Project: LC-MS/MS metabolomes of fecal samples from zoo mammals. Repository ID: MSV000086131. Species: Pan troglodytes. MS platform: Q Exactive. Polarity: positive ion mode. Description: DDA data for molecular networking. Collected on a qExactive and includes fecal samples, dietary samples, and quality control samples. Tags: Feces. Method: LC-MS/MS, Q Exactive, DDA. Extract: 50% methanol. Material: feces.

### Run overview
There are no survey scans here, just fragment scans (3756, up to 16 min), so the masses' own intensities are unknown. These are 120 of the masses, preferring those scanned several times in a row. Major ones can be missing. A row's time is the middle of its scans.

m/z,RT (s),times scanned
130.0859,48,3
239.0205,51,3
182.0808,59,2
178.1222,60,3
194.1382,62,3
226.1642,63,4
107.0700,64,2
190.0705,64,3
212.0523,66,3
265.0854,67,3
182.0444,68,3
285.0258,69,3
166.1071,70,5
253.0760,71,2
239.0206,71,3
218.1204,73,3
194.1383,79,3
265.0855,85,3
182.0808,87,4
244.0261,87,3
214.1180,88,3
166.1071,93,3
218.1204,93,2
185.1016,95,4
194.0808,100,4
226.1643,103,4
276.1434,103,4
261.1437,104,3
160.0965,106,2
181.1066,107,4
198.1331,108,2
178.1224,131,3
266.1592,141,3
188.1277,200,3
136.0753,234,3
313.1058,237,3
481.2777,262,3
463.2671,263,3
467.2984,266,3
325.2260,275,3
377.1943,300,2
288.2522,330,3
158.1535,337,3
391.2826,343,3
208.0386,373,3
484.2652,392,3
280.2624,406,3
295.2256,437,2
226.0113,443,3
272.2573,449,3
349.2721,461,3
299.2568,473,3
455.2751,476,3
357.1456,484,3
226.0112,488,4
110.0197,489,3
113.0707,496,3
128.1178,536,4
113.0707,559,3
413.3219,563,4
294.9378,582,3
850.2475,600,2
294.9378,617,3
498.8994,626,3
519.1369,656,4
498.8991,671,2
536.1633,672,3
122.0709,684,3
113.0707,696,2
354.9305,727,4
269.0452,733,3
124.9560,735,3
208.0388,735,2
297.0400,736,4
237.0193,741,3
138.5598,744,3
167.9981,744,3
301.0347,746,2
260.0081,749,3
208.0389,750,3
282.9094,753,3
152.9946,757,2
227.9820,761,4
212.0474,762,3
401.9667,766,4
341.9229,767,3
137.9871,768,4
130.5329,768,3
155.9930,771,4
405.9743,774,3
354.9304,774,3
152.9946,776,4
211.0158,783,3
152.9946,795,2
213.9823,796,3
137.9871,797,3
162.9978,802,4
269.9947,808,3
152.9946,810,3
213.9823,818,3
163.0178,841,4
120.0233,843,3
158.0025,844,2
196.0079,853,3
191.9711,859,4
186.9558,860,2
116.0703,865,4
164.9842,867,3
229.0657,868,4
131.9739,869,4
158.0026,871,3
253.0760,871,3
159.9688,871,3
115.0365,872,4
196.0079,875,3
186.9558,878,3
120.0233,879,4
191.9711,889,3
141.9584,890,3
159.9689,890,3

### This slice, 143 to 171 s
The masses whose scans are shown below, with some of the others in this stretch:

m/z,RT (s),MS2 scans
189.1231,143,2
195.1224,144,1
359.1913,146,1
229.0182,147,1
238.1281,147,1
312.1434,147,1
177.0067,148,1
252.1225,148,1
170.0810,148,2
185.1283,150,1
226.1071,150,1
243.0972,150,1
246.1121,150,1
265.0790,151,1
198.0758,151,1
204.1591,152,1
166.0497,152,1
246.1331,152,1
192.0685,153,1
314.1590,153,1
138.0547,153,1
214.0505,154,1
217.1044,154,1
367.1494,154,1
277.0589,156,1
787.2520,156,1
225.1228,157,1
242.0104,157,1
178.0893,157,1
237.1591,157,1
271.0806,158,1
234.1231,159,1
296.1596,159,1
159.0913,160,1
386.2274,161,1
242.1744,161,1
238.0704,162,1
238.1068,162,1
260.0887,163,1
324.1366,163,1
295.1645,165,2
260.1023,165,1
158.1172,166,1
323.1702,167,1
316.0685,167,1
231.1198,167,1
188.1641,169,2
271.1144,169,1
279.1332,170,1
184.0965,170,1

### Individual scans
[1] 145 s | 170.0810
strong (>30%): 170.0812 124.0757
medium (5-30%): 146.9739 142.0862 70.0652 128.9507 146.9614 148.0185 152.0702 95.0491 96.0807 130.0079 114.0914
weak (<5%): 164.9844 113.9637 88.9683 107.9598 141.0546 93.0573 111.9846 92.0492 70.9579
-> Ion formula probably C8H12NO3+. A better scan would help confirm this. (p = 0.89).
Annotated peaks:
  70.0652 = C4H8N+
  92.0492 = C6H6N+ loss of C2H6O3
  95.0491 = C6H7O+ loss of C2H5NO2
  96.0807 = C6H10N+ loss of C2H2O3
  114.0914 = C6H12NO+ loss of C2O2
  124.0757 = C7H10NO+ loss of CH2O2
  141.0546 = C7H9O3+ loss of CH3N
  142.0862 = C7H12NO2+ loss of CO
  152.0702 = C8H10NO2+ loss of H2O
  170.0812 = C8H12NO3+ precursor

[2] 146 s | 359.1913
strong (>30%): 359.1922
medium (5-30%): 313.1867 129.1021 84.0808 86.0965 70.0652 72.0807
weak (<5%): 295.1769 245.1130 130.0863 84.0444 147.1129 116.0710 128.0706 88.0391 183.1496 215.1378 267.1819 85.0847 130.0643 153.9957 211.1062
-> Ion formula probably C15H27N4O6+. This ion alone may not settle the call. (p = 0.62).
Annotated peaks:
  70.0652 = C4H8N+
  72.0807 = C4H10N+
  84.0444 = C4H6NO+
  84.0808 = C5H10N+
  86.0965 = C5H12N+
  88.0391 = C3H6NO2+
  116.0710 = C5H10NO2+
  128.0706 = C6H10NO2+
  129.1021 = C6H13N2O+
  130.0643 = C9H8N+
  130.0863 = C6H12NO2+
  147.1129 = C6H15N2O2+
  183.1496 = C10H19N2O+
  245.1130 = C10H17N2O5+
  267.1819 = C13H23N4O2+ loss of C2H4O4
  295.1769 = C14H23N4O3+ loss of CH2O2 + H2O
  313.1867 = C14H25N4O4+ loss of CH2O2
  359.1922 = C15H27N4O6+ precursor

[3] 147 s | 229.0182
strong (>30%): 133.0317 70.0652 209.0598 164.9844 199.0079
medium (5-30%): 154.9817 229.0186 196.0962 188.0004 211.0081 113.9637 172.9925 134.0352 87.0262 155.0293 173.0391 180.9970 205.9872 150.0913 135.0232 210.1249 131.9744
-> Probably not a sample metabolite as such: iron adduct ion, FeC5H17O4S+. A better scan would help confirm this. (p = 0.87)

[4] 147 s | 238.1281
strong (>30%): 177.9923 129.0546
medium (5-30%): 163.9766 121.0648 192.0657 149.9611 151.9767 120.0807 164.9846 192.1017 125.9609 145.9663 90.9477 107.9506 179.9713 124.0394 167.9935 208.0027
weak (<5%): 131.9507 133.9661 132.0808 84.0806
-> Ion formula probably C9H20NO6+. This ion alone may not settle the call. Some main peaks are unassigned, so the spectrum may be mixed.

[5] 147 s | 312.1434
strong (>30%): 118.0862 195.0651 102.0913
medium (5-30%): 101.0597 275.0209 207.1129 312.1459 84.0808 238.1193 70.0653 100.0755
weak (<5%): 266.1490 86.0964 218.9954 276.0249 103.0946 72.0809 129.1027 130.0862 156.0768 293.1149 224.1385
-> Ion formula probably C15H22NO6+. (p = 0.66).
Annotated peaks:
  70.0653 = C4H8N+
  84.0808 = C5H10N+
  86.0964 = C5H12N+
  100.0755 = C5H10NO+
  101.0597 = C5H9O2+
  102.0913 = C5H12NO+
  118.0862 = C5H12NO2+
  195.0651 = C10H11O4+
  312.1459 = C15H22NO6+ precursor

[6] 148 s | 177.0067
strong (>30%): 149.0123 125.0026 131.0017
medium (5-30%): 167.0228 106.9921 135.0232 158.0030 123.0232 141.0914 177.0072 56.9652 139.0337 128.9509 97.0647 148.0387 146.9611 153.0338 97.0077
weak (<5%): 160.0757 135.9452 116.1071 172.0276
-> Probably not a sample metabolite as such: calcium adduct ion, CaC5H8NO2Na+. (p = 0.93)

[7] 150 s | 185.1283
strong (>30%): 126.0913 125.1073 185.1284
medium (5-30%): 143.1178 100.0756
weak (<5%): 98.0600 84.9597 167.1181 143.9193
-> Likely N-[3-(2-oxopyrrolidin-1-yl)propyl]acetamide, CC(=O)NCCCN1CCCC1=O (C9H16N2O2, [M+H]+). (p = 0.75).
Annotated peaks:
  100.0756 = C5H10NO+ loss of C4H7NO
  125.1073 = C7H13N2+ loss of C2H4O2
  126.0913 = C7H12NO+ from *CCCN1CCCC1=O
  143.1178 = C7H15N2O+ loss of C2H2O
  185.1284 = C9H17N2O2+ precursor
Ranked candidates for C9H16N2O2 [M+H]+:
  75% N-[3-(2-oxopyrrolidin-1-yl)propyl]acetamide, CC(=O)NCCCN1CCCC1=O
  25% other

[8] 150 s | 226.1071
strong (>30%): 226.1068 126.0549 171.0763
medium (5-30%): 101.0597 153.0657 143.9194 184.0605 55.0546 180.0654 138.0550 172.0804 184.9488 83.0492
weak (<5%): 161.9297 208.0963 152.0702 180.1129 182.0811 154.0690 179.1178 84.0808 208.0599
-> Ion formula probably C11H16NO4+. A better scan would help confirm this. (p = 0.89).
Annotated peaks:
  55.0546 = C4H7+
  83.0492 = C5H7O+
  84.0808 = C5H10N+
  101.0597 = C5H9O2+
  126.0549 = C6H8NO2+
  138.0550 = C7H8NO2+ loss of C4H8O2
  152.0702 = C8H10NO2+ loss of C3H6O2
  180.0654 = C9H10NO3+ loss of C2H6O
  182.0811 = C9H12NO3+ loss of C2H4O
  184.0605 = C8H10NO4+ loss of C3H6
  208.0963 = C11H14NO3+ loss of H2O
  226.1068 = C11H16NO4+ precursor

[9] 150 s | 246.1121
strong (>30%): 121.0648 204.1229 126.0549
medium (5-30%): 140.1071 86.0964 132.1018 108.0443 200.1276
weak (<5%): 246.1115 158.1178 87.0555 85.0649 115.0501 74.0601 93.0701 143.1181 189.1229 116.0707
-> Ion formula probably C14H16NO3+. May be an in-source fragment. (p = 0.64).
Annotated peaks:
  108.0443 = C6H6NO+
  121.0648 = C8H9O+
  126.0549 = C6H8NO2+
  246.1115 = C14H16NO3+ precursor

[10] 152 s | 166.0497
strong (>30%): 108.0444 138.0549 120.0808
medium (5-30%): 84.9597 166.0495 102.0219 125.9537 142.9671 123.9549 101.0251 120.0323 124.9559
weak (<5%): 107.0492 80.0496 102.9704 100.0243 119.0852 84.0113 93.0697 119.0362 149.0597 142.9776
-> Ion formula probably C8H8NO3+. May be an in-source fragment. (p = 0.82).
Annotated peaks:
  80.0496 = C5H6N+ loss of C3H2O3
  107.0492 = C7H7O+ loss of CHNO2
  108.0444 = C6H6NO+ loss of C2H2O2
  138.0549 = C7H8NO2+ loss of CO
  166.0495 = C8H8NO3+ precursor

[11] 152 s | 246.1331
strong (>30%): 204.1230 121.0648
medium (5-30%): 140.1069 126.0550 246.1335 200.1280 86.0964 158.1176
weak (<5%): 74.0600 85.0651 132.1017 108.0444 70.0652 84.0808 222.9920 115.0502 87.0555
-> Ion C11H20NO5+, likely [M+H]+ of C11H19NO5; structure open. (p = 0.87).
Annotated peaks:
  74.0600 = C3H8NO+
  86.0964 = C5H12N+
  121.0648 = C8H9O+
  126.0550 = C6H8NO2+
  140.1069 = C8H14NO+
  158.1176 = C8H16NO2+ loss of C3H4O3
  200.1280 = C10H18NO3+ loss of CH2O2
  204.1230 = C9H18NO4+ loss of C2H2O
  246.1335 = C11H20NO5+ precursor

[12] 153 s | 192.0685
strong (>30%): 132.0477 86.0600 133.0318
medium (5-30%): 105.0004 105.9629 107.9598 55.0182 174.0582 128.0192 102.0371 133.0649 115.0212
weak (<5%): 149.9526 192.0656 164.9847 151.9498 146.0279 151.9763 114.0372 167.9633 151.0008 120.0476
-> Likely 3-(2-acetamidoethylsulfanyl)propanoic acid, CC(=O)NCCSCCC(=O)O (C7H13NO3S, [M+H]+). (p = 0.72). Class: Carboxylic acids and derivatives.
Annotated peaks:
  55.0182 = C3H3O+
  86.0600 = C4H8NO+ from *CCNC(C)=O
  102.0371 = C4H8NS+ loss of C3H6O3
  105.0004 = C3H5O2S+ loss of C4H9NO
  115.0212 = C5H7OS+ loss of C2H7NO2
  132.0477 = C5H10NOS+ from *CSCCNC(C)=O
  133.0318 = C5H9O2S+ from *CCSCCC(=O)O
  174.0582 = C7H12NO2S+ loss of H2O
Ranked candidates for C7H13NO3S [M+H]+:
  72% 3-(2-acetamidoethylsulfanyl)propanoic acid, CC(=O)NCCSCCC(=O)O
  28% other

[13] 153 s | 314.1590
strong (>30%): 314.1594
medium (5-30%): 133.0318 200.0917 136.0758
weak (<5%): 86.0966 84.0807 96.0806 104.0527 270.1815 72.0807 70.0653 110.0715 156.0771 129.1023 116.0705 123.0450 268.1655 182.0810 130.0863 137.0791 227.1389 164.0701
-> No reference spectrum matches. Formula: undetermined. Small ions: 156.0771 C6H10N3O2+, 136.0758 C8H10NO+, 130.0863 C6H12NO2+, 129.1023 C6H13N2O+, 116.0705 C5H10NO2+, 110.0715 C5H8N3+, 96.0806 C6H10N+, 86.0966 C5H12N+, 84.0807 C5H10N+, 72.0807 C4H10N+, 70.0653 C4H8N+. Commonly read as 136.0758 (tyrosine immonium), 110.0715 (histidine immonium), 86.0966 (leucine or isoleucine immonium), though other structures fit.

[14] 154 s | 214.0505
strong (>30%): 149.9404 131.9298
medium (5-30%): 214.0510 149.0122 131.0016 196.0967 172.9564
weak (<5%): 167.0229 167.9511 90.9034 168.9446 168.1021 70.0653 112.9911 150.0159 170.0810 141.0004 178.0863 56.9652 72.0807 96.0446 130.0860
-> Elutes with scan 12, and together they fit one molecule, C7H13NO3S, as [M+H]+ there and [M+Na]+ here. The ion is then C7H13NNaO3S+.

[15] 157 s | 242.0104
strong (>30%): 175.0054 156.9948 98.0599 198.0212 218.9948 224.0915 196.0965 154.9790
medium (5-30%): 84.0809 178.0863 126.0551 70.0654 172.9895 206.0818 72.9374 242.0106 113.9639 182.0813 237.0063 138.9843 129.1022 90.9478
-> Probably not a sample metabolite as such: iron adduct ion, FeC8H12NO4+. (p = 0.77)

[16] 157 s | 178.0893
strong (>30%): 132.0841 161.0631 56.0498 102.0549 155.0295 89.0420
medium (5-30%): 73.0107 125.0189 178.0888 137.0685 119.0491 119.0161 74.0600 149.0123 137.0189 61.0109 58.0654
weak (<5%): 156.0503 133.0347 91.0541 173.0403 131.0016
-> Composition C7H16NO2S+; not identified further. (p = 0.98).
Annotated peaks:
  56.0498 = C3H6N+
  58.0654 = C3H8N+
  61.0109 = C2H5S+
  73.0107 = C3H5S+
  74.0600 = C3H8NO+
  89.0420 = C4H9S+ loss of C3H7NO2
  91.0541 = C7H7+
  102.0549 = C4H8NO2+ loss of C3H8S
  119.0161 = C4H7O2S+ loss of C3H9N
  132.0841 = C6H14NS+ loss of CH2O2
  161.0631 = C7H13O2S+ loss of NH3
  178.0888 = C7H16NO2S+ precursor

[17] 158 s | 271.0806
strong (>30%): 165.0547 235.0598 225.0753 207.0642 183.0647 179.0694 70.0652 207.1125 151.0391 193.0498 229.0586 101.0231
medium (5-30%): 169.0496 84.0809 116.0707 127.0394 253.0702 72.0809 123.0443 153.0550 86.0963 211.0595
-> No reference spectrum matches. Formula: undetermined. Losses from the precursor: H2O to 253.0702, 2 H2O to 235.0598, CH2O2 to 225.0753, C2H4O2 to 211.0595. Small ions: 169.0496 C8H9O4+, 153.0550 C8H9O3+, 127.0394 C6H7O3+, 123.0443 C7H7O2+, 116.0707 C5H10NO2+, 101.0231 C4H5O3+, 84.0809 C5H10N+, 70.0652 C4H8N+. Commonly read as 84.0809 (lysine or pipecolate immonium), 70.0652 (proline immonium), though other structures fit.

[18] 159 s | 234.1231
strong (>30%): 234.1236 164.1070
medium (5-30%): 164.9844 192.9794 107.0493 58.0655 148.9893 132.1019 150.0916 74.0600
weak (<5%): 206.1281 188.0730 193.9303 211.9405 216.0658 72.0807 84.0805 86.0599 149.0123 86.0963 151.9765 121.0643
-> Ion formula probably C12H16N3O2+. A better scan would help confirm this. (p = 0.71).
Annotated peaks:
  58.0655 = C3H8N+
  72.0807 = C4H10N+
  74.0600 = C3H8NO+
  84.0805 = C5H10N+
  86.0599 = C4H8NO+
  86.0963 = C5H12N+
  107.0493 = C7H7O+
  121.0643 = C8H9O+
  150.0916 = C9H12NO+ loss of C3H4N2O
  164.1070 = C10H14NO+ loss of C2H2N2O
  206.1281 = C11H16N3O+ loss of CO
  234.1236 = C12H16N3O2+ precursor

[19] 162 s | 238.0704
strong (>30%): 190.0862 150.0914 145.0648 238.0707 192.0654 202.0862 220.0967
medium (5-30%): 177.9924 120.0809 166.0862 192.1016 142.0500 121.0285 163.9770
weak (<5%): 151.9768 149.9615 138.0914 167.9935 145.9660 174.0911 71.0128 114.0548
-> Ion formula probably C11H12NO5+.

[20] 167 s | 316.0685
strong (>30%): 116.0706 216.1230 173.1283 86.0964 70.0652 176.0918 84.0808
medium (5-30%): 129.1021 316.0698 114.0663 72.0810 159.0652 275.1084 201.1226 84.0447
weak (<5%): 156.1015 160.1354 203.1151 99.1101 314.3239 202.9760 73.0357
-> Ion formula probably C13H15KN3O4+. This ion alone may not settle the call. (p = 0.76).
Annotated peaks:
  70.0652 = C4H8N+
  72.0810 = C4H10N+
  84.0447 = C4H6NO+
  84.0808 = C5H10N+
  86.0964 = C5H12N+
  114.0663 = C4H8N3O+
  116.0706 = C5H10NO2+
  159.0652 = C7H11O4+
  316.0698 = C13H15KN3O4+ precursor

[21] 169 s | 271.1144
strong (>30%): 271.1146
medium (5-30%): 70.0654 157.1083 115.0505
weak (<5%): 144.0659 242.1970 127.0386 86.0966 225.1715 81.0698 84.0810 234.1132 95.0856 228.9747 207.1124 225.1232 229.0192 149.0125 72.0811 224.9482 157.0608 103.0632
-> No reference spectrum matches. Formula: undetermined. Small ions: 157.1083 C6H13N4O+, 95.0856 C7H11+, 81.0698 C6H9+, 70.0654 C4H8N+. Commonly read as 70.0654 (proline immonium), though other structures fit.

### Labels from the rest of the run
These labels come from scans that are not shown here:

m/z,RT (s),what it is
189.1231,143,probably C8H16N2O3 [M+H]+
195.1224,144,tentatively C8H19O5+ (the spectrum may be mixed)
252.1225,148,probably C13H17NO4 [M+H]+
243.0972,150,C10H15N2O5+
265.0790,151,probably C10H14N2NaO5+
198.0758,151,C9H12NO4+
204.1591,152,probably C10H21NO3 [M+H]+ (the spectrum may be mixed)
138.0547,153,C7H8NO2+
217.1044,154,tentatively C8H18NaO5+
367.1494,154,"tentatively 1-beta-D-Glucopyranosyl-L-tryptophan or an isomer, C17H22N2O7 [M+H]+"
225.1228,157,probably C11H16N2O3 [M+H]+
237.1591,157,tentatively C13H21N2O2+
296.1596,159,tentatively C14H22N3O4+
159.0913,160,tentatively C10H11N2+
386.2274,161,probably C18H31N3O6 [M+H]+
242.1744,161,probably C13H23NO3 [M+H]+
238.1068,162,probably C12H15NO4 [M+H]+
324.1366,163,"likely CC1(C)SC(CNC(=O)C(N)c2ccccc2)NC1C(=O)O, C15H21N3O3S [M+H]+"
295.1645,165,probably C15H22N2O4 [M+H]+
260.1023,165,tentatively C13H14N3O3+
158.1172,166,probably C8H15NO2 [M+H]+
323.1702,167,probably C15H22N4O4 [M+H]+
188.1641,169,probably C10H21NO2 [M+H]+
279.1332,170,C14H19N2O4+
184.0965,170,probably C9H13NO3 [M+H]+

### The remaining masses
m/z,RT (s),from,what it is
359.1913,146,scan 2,tentatively C15H27N4O6+
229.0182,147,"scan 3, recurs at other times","probably an iron adduct ion (perhaps background, or a peak's tail)"
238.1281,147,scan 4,tentatively C9H20NO6+ (the spectrum may be mixed)
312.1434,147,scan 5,tentatively C15H22NO6+
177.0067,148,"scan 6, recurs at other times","probably a calcium adduct ion (perhaps background, or a peak's tail)"
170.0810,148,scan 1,tentatively C8H12NO3+
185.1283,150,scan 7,"likely N-[3-(2-oxopyrrolidin-1-yl)propyl]acetamide, C9H16N2O2 [M+H]+"
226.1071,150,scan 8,tentatively C11H16NO4+
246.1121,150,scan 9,tentatively C14H16NO3+
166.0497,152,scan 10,tentatively C8H8NO3+
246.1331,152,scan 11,probably C11H19NO5 [M+H]+
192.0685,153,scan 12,"likely 3-(2-acetamidoethylsulfanyl)propanoic acid, C7H13NO3S [M+H]+"
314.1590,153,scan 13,unassigned
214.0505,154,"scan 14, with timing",probably [M+Na]+ of the molecule that gives 192.0685 (likely 3-(2-acetamidoethylsulfanyl)propanoic acid)
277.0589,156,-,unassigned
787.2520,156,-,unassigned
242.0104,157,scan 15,probably an iron adduct ion
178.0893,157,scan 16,C7H16NO2S+
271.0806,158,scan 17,unassigned
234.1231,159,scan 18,tentatively C12H16N3O2+
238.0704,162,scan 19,tentatively C11H12NO5+
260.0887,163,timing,probably [M+Na]+ of the molecule that gives 238.1068 (C12H15NO4)
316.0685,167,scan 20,tentatively C13H15KN3O4+
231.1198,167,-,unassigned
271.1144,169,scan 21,unassigned

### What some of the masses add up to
- At 153 s, 2 masses probably come from one molecule, likely 3-(2-acetamidoethylsulfanyl)propanoic acid (C7H13NO3S): 192.0685 [M+H]+ and 214.0505 [M+Na]+.
- At 162 s, 2 masses probably come from one molecule, C12H15NO4: 238.1068 [M+H]+ and 260.0887 [M+Na]+.